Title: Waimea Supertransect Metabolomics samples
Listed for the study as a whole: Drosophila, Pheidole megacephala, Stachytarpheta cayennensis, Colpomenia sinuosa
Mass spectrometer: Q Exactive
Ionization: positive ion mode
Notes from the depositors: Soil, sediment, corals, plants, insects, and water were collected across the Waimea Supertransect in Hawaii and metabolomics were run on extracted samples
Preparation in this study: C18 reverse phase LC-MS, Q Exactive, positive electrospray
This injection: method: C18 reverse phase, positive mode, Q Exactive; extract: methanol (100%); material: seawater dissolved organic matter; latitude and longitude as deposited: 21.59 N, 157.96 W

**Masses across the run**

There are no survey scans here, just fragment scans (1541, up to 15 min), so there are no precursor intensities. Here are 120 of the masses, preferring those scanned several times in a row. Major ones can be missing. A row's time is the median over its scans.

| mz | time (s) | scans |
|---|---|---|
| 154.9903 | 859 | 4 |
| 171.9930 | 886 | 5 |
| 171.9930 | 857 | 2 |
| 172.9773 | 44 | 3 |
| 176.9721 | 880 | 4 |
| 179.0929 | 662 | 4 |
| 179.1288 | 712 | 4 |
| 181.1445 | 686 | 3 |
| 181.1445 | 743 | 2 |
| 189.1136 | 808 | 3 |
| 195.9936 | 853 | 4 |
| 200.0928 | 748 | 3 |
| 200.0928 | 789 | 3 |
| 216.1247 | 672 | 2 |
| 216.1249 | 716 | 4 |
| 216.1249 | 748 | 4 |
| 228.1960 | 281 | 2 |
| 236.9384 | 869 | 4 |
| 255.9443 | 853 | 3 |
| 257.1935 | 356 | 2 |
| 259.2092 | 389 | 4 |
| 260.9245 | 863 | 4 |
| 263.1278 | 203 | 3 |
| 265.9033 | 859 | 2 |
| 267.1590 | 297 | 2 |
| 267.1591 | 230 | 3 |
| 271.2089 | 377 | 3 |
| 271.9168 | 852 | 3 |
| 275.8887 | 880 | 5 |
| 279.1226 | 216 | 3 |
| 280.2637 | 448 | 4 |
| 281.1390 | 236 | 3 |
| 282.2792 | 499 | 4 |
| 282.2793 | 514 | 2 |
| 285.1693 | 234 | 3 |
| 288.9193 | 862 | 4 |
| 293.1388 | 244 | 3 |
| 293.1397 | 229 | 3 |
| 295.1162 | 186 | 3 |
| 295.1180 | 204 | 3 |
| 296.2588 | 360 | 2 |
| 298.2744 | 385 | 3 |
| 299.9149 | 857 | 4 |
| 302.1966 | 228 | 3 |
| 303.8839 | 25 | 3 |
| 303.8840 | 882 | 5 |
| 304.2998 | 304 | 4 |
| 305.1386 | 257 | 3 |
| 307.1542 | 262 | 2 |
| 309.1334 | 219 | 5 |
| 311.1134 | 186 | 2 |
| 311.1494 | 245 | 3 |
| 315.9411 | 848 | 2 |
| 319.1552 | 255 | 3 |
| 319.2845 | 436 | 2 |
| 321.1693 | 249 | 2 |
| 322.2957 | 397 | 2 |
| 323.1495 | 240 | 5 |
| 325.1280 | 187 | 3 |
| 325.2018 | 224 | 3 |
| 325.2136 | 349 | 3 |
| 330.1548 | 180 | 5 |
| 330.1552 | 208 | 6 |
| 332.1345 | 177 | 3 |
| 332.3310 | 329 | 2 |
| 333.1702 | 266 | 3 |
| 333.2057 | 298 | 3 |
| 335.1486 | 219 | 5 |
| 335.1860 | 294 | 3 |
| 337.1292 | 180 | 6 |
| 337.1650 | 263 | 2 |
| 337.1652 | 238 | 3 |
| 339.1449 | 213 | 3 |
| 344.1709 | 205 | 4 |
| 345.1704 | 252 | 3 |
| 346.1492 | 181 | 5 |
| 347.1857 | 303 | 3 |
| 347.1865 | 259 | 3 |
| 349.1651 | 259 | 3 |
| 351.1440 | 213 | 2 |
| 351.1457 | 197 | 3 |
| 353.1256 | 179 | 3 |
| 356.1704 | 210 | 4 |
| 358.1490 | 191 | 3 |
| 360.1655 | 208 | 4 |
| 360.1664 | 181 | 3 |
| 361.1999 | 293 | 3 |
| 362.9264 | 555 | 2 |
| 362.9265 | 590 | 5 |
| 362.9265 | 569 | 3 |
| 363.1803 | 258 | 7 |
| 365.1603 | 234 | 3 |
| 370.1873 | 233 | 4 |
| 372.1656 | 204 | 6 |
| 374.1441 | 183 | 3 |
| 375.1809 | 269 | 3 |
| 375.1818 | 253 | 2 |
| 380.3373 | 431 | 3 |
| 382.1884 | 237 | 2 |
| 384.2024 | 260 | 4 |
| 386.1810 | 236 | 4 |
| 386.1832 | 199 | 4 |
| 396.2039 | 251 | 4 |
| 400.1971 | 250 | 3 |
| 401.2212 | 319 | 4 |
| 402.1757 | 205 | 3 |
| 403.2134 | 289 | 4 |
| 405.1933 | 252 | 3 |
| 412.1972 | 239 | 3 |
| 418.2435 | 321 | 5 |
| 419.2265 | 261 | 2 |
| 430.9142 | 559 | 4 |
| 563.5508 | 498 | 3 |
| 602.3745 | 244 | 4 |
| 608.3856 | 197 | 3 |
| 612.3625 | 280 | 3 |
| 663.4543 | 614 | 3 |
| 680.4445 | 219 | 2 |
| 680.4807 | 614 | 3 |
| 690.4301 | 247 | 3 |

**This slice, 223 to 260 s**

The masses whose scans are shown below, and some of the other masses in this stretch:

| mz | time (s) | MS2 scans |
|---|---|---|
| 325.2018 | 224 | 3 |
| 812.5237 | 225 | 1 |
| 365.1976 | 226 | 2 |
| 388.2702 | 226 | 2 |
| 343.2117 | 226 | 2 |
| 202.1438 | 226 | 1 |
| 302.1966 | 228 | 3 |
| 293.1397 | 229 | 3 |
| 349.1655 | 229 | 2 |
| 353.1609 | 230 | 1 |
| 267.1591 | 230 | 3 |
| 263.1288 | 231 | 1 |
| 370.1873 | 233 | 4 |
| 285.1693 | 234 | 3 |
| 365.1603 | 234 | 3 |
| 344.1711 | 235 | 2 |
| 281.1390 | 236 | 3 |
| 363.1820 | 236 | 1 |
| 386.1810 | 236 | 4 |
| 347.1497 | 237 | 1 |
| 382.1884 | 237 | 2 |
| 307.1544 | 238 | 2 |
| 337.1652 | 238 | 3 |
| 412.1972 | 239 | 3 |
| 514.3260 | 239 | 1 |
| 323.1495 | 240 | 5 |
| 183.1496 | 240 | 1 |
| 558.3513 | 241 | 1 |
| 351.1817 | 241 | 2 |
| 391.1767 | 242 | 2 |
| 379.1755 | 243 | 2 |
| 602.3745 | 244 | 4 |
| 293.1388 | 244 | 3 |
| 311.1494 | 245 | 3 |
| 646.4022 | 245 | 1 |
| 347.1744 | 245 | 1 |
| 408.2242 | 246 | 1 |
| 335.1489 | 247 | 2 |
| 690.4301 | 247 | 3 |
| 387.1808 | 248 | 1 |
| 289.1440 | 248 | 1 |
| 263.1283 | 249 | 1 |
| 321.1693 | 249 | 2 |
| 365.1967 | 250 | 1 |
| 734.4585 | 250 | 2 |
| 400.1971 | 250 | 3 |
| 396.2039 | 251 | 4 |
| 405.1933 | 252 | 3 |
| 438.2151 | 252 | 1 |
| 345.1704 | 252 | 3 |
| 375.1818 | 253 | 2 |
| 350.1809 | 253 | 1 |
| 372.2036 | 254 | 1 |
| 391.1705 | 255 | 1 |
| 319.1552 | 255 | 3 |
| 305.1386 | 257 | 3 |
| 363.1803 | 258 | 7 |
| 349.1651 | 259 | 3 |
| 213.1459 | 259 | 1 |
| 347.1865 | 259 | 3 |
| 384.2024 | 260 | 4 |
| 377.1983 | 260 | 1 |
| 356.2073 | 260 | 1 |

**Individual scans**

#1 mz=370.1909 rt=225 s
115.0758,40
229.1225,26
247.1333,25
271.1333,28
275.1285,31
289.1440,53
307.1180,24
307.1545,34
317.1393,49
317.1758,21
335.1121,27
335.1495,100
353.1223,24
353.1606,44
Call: Reads as calcium adduct ion (CaC17H32NO5+).

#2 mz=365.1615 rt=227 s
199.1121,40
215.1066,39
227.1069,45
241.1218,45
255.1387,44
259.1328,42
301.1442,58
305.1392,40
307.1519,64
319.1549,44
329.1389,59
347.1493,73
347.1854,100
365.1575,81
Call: Likely formula C19H24O7 ([M+H]+, ion C19H25O7+).
Peaks:
- 199.1121 C14H15O+
- 215.1066 C14H15O2+
- 227.1069 C15H15O2+
- 255.1387 C17H19O2+
- 259.1328 C16H19O3+
- 301.1442 C18H21O4+ (loss of CH2O2 + H2O)
- 305.1392 C17H21O5+ (loss of C2H4O2)
- 319.1549 C18H23O5+ (loss of CH2O2)
- 329.1389 C19H21O5+ (loss of 2 H2O)
- 347.1493 C19H23O6+ (loss of H2O)
- 365.1575 C19H25O7+ (precursor)

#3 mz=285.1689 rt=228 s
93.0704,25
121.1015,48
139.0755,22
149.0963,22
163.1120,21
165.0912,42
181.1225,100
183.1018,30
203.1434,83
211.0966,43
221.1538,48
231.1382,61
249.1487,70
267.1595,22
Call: Likely formula C15H24O5 ([M+H]+, ion C15H25O5+).
Peaks:
- 93.0704 C7H9+
- 121.1015 C9H13+
- 139.0755 C8H11O2+
- 149.0963 C10H13O+
- 163.1120 C11H15O+
- 165.0912 C10H13O2+
- 181.1225 C11H17O2+
- 183.1018 C10H15O3+
- 203.1434 C14H19O+
- 211.0966 C11H15O4+ (loss of C4H10O)
- 221.1538 C14H21O2+ (loss of CH2O2 + H2O)
- 231.1382 C15H19O2+ (loss of 3 H2O)
- 249.1487 C15H21O3+ (loss of 2 H2O)
- 267.1595 C15H23O4+ (loss of H2O)

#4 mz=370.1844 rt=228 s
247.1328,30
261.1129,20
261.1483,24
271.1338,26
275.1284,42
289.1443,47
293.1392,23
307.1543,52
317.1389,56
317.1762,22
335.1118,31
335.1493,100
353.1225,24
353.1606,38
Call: Likely formula C18H24O7 ([M+NH4]+, ion C18H28NO7+).
Peaks:
- 247.1328 C15H19O3+
- 261.1129 C15H17O4+
- 261.1483 C16H21O3+
- 271.1338 C17H19O3+
- 275.1284 C16H19O4+
- 289.1443 C17H21O4+
- 293.1392 C16H21O5+ (loss of C2H7NO2)
- 307.1543 C17H23O5+ (loss of CH5NO2)
- 317.1389 C18H21O5+ (loss of 2 H2O + NH3)
- 335.1493 C18H23O6+ (loss of H2O + NH3)
- 353.1606 C18H25O7+ (loss of NH3)

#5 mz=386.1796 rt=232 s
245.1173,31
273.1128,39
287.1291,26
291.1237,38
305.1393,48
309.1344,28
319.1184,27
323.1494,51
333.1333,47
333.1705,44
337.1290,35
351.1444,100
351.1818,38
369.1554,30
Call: Likely formula C18H24O8 ([M+NH4]+, ion C18H28NO8+).
Peaks:
- 245.1173 C15H17O3+
- 273.1128 C16H17O4+
- 287.1291 C17H19O4+
- 291.1237 C16H19O5+
- 305.1393 C17H21O5+
- 309.1344 C16H21O6+ (loss of C2H7NO2)
- 319.1184 C17H19O6+
- 323.1494 C17H23O6+ (loss of CH5NO2)
- 333.1333 C18H21O6+ (loss of 2 H2O + NH3)
- 337.1290 C17H21O7+
- 351.1444 C18H23O7+ (loss of H2O + NH3)
- 369.1554 C18H25O8+ (loss of NH3)

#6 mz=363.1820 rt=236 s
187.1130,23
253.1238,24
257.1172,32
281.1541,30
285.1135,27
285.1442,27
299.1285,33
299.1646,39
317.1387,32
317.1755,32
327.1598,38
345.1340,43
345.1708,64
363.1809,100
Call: Likely formula C20H26O6 ([M+H]+, ion C20H27O6+).
Peaks:
- 187.1130 C13H15O+
- 253.1238 C17H17O2+
- 257.1172 C16H17O3+
- 281.1541 C19H21O2+
- 285.1135 C17H17O4+
- 299.1285 C18H19O4+
- 299.1646 C19H23O3+ (loss of CH2O2 + H2O)
- 317.1387 C18H21O5+ (loss of C2H6O)
- 317.1755 C19H25O4+ (loss of CH2O2)
- 327.1598 C20H23O4+ (loss of 2 H2O)
- 345.1708 C20H25O5+ (loss of H2O)
- 363.1809 C20H27O6+ (precursor)

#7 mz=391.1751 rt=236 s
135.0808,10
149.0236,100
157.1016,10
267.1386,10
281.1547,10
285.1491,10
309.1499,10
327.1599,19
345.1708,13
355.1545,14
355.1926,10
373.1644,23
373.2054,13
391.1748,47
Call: Likely formula C21H26O7 ([M+H]+, ion C21H27O7+). Class: Prenol lipids.
Peaks:
- 135.0808 C9H11O+
- 149.0236 C8H5O3+
- 157.1016 C12H13+
- 267.1386 C18H19O2+
- 281.1547 C19H21O2+
- 285.1491 C18H21O3+
- 309.1499 C20H21O3+
- 327.1599 C20H23O4+ (loss of CH2O2 + H2O)
- 345.1708 C20H25O5+ (loss of CH2O2)
- 355.1545 C21H23O5+ (loss of 2 H2O)
- 373.1644 C21H25O6+ (loss of H2O)
- 391.1748 C21H27O7+ (precursor)

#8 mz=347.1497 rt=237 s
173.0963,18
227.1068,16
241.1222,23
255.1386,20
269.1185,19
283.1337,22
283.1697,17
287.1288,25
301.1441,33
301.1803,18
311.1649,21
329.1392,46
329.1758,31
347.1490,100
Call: Elutes with scan 2, and the two masses fit one molecule, C19H24O7, as [M+H]+ there and [M+H-H2O]+ here. So this ion is probably C19H23O6+.
Peaks:
- 173.0963 C12H13O+
- 227.1068 C15H15O2+
- 241.1222 C16H17O2+
- 255.1386 C17H19O2+ (loss of C2H4O4)
- 269.1185 C17H17O3+ (loss of C2H6O3)
- 283.1337 C18H19O3+ (loss of CH2O2 + H2O)
- 287.1288 C17H19O4+ (loss of C2H4O2)
- 301.1441 C18H21O4+ (loss of CH2O2)
- 329.1392 C19H21O5+ (loss of H2O)
- 347.1490 C19H23O6+ (precursor)

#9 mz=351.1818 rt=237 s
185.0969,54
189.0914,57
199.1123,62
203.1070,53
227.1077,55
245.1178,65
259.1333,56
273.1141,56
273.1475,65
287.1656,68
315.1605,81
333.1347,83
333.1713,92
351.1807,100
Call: Likely formula C19H26O6 ([M+H]+, ion C19H27O6+).
Peaks:
- 185.0969 C13H13O+
- 189.0914 C12H13O2+
- 199.1123 C14H15O+
- 203.1070 C13H15O2+
- 245.1178 C15H17O3+
- 259.1333 C16H19O3+ (loss of C3H8O3)
- 273.1141 C16H17O4+
- 287.1656 C18H23O3+ (loss of CH2O2 + H2O)
- 315.1605 C19H23O4+ (loss of 2 H2O)
- 333.1713 C19H25O5+ (loss of H2O)
- 351.1807 C19H27O6+ (precursor)

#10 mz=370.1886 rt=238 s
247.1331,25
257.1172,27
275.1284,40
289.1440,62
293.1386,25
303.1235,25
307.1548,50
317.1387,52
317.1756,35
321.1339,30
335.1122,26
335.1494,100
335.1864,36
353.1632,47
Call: Reads as calcium adduct ion (CaC17H32NO5+).

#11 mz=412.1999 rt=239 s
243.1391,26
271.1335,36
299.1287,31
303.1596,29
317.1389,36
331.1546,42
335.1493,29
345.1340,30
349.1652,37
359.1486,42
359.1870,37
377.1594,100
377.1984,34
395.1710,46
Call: Likely formula C20H26O8 ([M+NH4]+, ion C20H30NO8+).
Peaks:
- 243.1391 C16H19O2+
- 271.1335 C17H19O3+
- 299.1287 C18H19O4+
- 303.1596 C18H23O4+
- 317.1389 C18H21O5+
- 331.1546 C19H23O5+
- 335.1493 C18H23O6+ (loss of C2H7NO2)
- 345.1340 C19H21O6+
- 349.1652 C19H25O6+ (loss of CH5NO2)
- 359.1486 C20H23O6+ (loss of 2 H2O + NH3)
- 377.1594 C20H25O7+ (loss of H2O + NH3)
- 395.1710 C20H27O8+ (loss of NH3)

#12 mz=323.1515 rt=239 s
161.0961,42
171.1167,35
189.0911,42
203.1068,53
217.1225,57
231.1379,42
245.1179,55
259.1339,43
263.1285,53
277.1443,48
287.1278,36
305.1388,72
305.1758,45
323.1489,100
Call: Likely formula C17H22O6 ([M+H]+, ion C17H23O6+).
Peaks:
- 161.0961 C11H13O+
- 171.1167 C13H15+
- 189.0911 C12H13O2+
- 203.1068 C13H15O2+
- 217.1225 C14H17O2+
- 231.1379 C15H19O2+ (loss of C2H4O4)
- 245.1179 C15H17O3+ (loss of C2H6O3)
- 259.1339 C16H19O3+ (loss of CH2O2 + H2O)
- 263.1285 C15H19O4+ (loss of C2H4O2)
- 277.1443 C16H21O4+ (loss of CH2O2)
- 287.1278 C17H19O4+ (loss of 2 H2O)
- 305.1388 C17H21O5+ (loss of H2O)
- 323.1489 C17H23O6+ (precursor)

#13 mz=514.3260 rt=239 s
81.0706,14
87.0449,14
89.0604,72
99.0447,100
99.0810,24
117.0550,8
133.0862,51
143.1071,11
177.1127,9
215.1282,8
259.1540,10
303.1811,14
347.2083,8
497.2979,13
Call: Likely formula C23H44O11 ([M+NH4]+, ion C23H48NO11+).
Peaks:
- 81.0706 C6H9+
- 87.0449 C4H7O2+
- 89.0604 C4H9O2+
- 99.0447 C5H7O2+
- 99.0810 C6H11O+
- 117.0550 C5H9O3+
- 133.0862 C6H13O3+
- 143.1071 C8H15O2+
- 177.1127 C8H17O4+
- 215.1282 C11H19O4+
- 259.1540 C13H23O5+
- 497.2979 C23H45O11+ (loss of NH3)

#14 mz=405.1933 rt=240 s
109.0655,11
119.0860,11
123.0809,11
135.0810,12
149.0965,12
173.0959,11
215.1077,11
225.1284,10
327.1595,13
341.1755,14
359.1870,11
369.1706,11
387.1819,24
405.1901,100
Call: Best ion formula, uncertain: C22H29O7+. A better scan would help confirm this.
Peaks:
- 109.0655 C7H9O+
- 119.0860 C9H11+
- 123.0809 C8H11O+
- 135.0810 C9H11O+
- 149.0965 C10H13O+
- 173.0959 C12H13O+
- 215.1077 C14H15O2+
- 225.1284 C16H17O+
- 327.1595 C20H23O4+ (loss of C2H6O3)
- 341.1755 C21H25O4+ (loss of CH2O2 + H2O)
- 359.1870 C21H27O5+ (loss of CH2O2)
- 369.1706 C22H25O5+ (loss of 2 H2O)
- 387.1819 C22H27O6+ (loss of H2O)
- 405.1901 C22H29O7+ (precursor)

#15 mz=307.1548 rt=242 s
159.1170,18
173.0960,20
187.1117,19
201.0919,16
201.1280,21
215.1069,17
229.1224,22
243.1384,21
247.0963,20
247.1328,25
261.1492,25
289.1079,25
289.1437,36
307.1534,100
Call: Likely formula C17H22O5 ([M+H]+, ion C17H23O5+).
Ranked candidates for C17H22O5 [M+H]+:
- Tenulin, CC1CC2OC(=O)C3(C)C2C(OC3(C)O)C2(C)C(=O)C=CC12, p=0.37
- other, p=0.63
Peaks:
- 159.1170 C12H15+
- 173.0960 C12H13O+
- 187.1117 C13H15O+
- 201.0919 C13H13O2+
- 201.1280 C14H17O+
- 215.1069 C14H15O2+ (loss of C3H8O3)
- 229.1224 C15H17O2+ (loss of C2H6O3)
- 243.1384 C16H19O2+ (loss of CH2O2 + H2O)
- 247.0963 C14H15O4+ (loss of C3H8O)
- 247.1328 C15H19O3+ (loss of C2H4O2)
- 261.1492 C16H21O3+ (loss of CH2O2)
- 289.1437 C17H21O4+ (loss of H2O)
- 307.1534 C17H23O5+ (precursor)

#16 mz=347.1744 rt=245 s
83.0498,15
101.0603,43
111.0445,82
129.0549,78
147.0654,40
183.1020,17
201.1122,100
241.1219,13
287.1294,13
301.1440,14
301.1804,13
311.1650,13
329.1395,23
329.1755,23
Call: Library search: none. Formula: undetermined. Low-mass fragments fit 101.0603 C5H9O2+, 83.0498 C5H7O+.

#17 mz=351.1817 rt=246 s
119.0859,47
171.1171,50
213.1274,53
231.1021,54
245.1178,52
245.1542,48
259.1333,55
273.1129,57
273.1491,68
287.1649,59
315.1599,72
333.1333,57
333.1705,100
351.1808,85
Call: Likely formula C19H26O6 ([M+H]+, ion C19H27O6+).
Peaks:
- 119.0859 C9H11+
- 171.1171 C13H15+
- 213.1274 C15H17O+
- 231.1021 C14H15O3+
- 245.1178 C15H17O3+
- 245.1542 C16H21O2+
- 259.1333 C16H19O3+ (loss of C3H8O3)
- 273.1129 C16H17O4+
- 273.1491 C17H21O3+ (loss of C2H6O3)
- 287.1649 C18H23O3+ (loss of CH2O2 + H2O)
- 315.1599 C19H23O4+ (loss of 2 H2O)
- 333.1705 C19H25O5+ (loss of H2O)
- 351.1808 C19H27O6+ (precursor)

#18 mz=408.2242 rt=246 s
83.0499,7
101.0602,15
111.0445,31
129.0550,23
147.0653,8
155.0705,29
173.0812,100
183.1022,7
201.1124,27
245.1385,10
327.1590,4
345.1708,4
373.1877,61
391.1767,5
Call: Likely formula C18H30O9 ([M+NH4]+, ion C18H34NO9+).
Ranked candidates for C18H30O9 [M+NH4]+:
- O=C(O)CCCCC(=O)OCCCCOC(=O)CCCCC(=O)OCCO (in silico), p=0.13
- other, p=0.87
Peaks:
- 83.0499 C5H7O+
- 101.0602 C5H9O2+
- 111.0445 C6H7O2+
- 129.0550 C6H9O3+
- 147.0653 C6H11O4+
- 155.0705 C8H11O3+
- 173.0812 C8H13O4+
- 183.1022 C10H15O3+
- 201.1124 C10H17O4+
- 245.1385 C12H21O5+
- 373.1877 C18H29O8+ (loss of H2O + NH3)

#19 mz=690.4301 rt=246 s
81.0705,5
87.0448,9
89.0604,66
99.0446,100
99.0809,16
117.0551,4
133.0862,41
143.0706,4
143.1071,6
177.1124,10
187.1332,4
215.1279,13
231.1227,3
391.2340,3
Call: Likely formula C31H60O15 ([M+NH4]+, ion C31H64NO15+). Class: Organooxygen compounds.
Ranked candidates for C31H60O15 [M+NH4]+:
- C#CCOCCOCCOCCOCCOCCOCCOCCOCCOCCOCCOCCOCCOCCOCCO, p=0.19
- C=CC(=O)OCCOCCOCCOCCOCCOCCOCCOCCOCCOCCOCCOCCOCCOCC, p=0.06
- other, p=0.75
Peaks:
- 81.0705 C6H9+
- 87.0448 C4H7O2+
- 89.0604 C4H9O2+
- 99.0446 C5H7O2+
- 99.0809 C6H11O+
- 133.0862 C6H13O3+
- 143.0706 C7H11O3+
- 143.1071 C8H15O2+
- 177.1124 C8H17O4+
- 187.1332 C10H19O3+
- 215.1279 C11H19O4+

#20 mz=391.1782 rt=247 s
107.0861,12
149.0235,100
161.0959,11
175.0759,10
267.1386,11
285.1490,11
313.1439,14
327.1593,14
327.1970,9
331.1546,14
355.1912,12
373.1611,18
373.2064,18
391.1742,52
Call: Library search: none. Formula: undetermined. Low-mass fragments fit 107.0861 C8H11+.

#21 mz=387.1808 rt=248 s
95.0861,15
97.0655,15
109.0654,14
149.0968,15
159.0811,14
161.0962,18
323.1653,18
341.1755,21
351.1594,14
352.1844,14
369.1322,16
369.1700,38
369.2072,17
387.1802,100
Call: Ion formula C22H27O6+; adduct and structure open.
Peaks:
- 95.0861 C7H11+
- 97.0655 C6H9O+
- 109.0654 C7H9O+
- 149.0968 C10H13O+
- 159.0811 C11H11O+
- 161.0962 C11H13O+
- 323.1653 C21H23O3+ (loss of CH2O2 + H2O)
- 341.1755 C21H25O4+ (loss of CH2O2)
- 351.1594 C22H23O4+ (loss of 2 H2O)
- 369.1700 C22H25O5+ (loss of H2O)
- 387.1802 C22H27O6+ (precursor)

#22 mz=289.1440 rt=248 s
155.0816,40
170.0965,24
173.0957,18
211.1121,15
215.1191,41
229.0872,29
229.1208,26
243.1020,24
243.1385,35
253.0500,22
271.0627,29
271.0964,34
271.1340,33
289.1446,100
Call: Ion formula C17H21O4+; adduct and structure open.
Peaks:
- 211.1121 C15H15O+ (loss of C2H6O3)
- 229.0872 C14H13O3+ (loss of C3H8O)
- 243.1020 C15H15O3+ (loss of C2H6O)
- 243.1385 C16H19O2+ (loss of CH2O2)
- 271.1340 C17H19O3+ (loss of H2O)
- 289.1446 C17H21O4+ (precursor)

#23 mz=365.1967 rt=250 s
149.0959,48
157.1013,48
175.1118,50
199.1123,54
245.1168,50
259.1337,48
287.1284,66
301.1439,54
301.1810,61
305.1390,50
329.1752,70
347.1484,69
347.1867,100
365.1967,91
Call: Ion formula C20H29O6+; adduct and structure open.
Peaks:
- 149.0959 C10H13O+
- 157.1013 C12H13+
- 175.1118 C12H15O+
- 199.1123 C14H15O+
- 259.1337 C16H19O3+
- 287.1284 C17H19O4+
- 301.1439 C18H21O4+
- 301.1810 C19H25O3+ (loss of CH2O2 + H2O)
- 305.1390 C17H21O5+ (loss of C3H8O)
- 329.1752 C20H25O4+ (loss of 2 H2O)
- 347.1867 C20H27O5+ (loss of H2O)
- 365.1967 C20H29O6+ (precursor)

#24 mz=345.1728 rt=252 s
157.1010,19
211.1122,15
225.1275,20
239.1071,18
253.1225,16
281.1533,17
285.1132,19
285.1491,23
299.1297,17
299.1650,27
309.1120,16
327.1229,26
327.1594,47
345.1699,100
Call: Likely formula C16H22O7 ([M+NH4]+, ion C16H26NO7+). The selected precursor is its M+1 isotope peak.

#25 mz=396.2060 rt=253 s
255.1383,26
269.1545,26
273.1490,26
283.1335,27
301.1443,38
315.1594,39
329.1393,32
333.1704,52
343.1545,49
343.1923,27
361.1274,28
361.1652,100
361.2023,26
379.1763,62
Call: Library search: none. Formula: undetermined.

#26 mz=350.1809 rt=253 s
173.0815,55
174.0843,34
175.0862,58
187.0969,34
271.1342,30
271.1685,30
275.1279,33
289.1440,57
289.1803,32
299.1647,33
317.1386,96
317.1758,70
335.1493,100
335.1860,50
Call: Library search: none. Formula: undetermined.

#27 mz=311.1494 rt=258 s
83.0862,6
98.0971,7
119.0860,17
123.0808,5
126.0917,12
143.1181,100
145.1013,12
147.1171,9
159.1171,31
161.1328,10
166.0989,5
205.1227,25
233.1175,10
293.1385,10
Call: Likely formula C16H22O6 ([M+H]+, ion C16H23O6+). Some main peaks are unassigned, so the spectrum may be mixed.

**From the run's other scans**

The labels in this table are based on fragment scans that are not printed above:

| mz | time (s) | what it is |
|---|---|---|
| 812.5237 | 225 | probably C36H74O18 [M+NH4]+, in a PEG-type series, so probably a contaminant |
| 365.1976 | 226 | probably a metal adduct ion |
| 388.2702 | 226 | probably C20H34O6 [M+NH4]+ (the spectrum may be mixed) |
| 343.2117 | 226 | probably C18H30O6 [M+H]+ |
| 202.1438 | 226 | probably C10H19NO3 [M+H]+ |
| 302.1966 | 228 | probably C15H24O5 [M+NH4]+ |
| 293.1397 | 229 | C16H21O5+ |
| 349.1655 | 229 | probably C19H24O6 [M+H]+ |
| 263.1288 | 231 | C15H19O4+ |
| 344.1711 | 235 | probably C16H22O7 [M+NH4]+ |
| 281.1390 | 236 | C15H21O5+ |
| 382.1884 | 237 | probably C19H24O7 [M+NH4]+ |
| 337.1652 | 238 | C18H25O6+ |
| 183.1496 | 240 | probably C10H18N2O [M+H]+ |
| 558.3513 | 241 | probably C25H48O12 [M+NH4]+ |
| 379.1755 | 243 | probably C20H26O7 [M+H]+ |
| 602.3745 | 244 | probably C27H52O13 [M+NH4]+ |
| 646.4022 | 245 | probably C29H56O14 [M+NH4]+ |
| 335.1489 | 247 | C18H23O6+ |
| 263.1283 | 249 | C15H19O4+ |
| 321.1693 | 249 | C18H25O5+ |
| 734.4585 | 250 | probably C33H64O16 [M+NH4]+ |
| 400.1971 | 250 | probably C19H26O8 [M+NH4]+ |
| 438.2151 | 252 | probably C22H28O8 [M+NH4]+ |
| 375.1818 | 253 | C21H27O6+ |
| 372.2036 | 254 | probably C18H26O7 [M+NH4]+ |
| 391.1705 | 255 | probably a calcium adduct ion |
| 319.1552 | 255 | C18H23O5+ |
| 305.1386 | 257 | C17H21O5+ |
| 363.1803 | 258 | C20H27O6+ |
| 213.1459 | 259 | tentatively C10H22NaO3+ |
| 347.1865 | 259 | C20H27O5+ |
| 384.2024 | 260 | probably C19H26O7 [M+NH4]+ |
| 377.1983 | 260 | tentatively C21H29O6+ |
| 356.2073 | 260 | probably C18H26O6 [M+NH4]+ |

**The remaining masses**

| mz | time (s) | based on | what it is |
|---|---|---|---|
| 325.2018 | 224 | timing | probably [M+H-H2O]+ of the molecule that gives 343.2117 (C18H30O6) |
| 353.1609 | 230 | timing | probably [M+H]+ of the molecule that gives 370.1873 (C18H24O7) |
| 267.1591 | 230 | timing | probably [M+H-H2O]+ of the molecule that gives 285.1693 (C15H24O5) |
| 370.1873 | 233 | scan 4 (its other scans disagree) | probably C18H24O7 [M+NH4]+ |
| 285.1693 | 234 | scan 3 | probably C15H24O5 [M+H]+ |
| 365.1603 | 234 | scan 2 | probably C19H24O7 [M+H]+ |
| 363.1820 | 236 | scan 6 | probably C20H26O6 [M+H]+ |
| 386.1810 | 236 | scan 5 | probably C18H24O8 [M+NH4]+ |
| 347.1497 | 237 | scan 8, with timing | probably [M+H-H2O]+ of the molecule that gives 365.1603 (C19H24O7) |
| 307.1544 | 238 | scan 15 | probably C17H22O5 [M+H]+ |
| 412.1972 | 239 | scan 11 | probably C20H26O8 [M+NH4]+ |
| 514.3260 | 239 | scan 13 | probably C23H44O11 [M+NH4]+ |
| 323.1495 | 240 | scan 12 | probably C17H22O6 [M+H]+ |
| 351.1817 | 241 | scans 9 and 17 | probably C19H26O6 [M+H]+ |
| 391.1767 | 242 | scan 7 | probably C21H26O7 [M+H]+ |
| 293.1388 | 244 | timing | probably [M+H-H2O]+ of the molecule that gives 311.1494 (C16H22O6) |
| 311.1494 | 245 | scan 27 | probably C16H22O6 [M+H]+ (the spectrum may be mixed) |
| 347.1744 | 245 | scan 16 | no label |
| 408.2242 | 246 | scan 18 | probably C18H30O9 [M+NH4]+ |
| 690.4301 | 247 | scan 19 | probably C31H60O15 [M+NH4]+ |
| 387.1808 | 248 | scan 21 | C22H27O6+ |
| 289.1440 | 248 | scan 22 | C17H21O4+ |
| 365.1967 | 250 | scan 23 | C20H29O6+ |
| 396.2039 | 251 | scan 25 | no label |
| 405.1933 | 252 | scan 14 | tentatively C22H29O7+ |
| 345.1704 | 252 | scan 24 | perhaps an isotope peak of C16H26NO7+ |
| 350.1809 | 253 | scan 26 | no label |
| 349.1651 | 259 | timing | probably [M+H-H2O]+ of the molecule that gives 384.2024 (C19H26O7) |

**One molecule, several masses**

- At 226 s, 2 masses probably come from one molecule, C18H30O6: 343.2117 [M+H]+ and 325.2018 [M+H-H2O]+.
- At 233 s, 2 masses probably come from one molecule, C18H24O7: 370.1873 [M+NH4]+ and 353.1609 [M+H]+.
- At 234 s, 2 masses probably come from one molecule, C15H24O5: 285.1693 [M+H]+ and 267.1591 [M+H-H2O]+.
- At 234 s, 2 masses probably come from one molecule, C19H24O7: 365.1603 [M+H]+ and 347.1497 [M+H-H2O]+.
- At 245 s, 2 masses probably come from one molecule, C16H22O6: 311.1494 [M+H]+ and 293.1388 [M+H-H2O]+.
- At 260 s, 2 masses probably come from one molecule, C19H26O7: 384.2024 [M+NH4]+ and 349.1651 [M+H-H2O]+.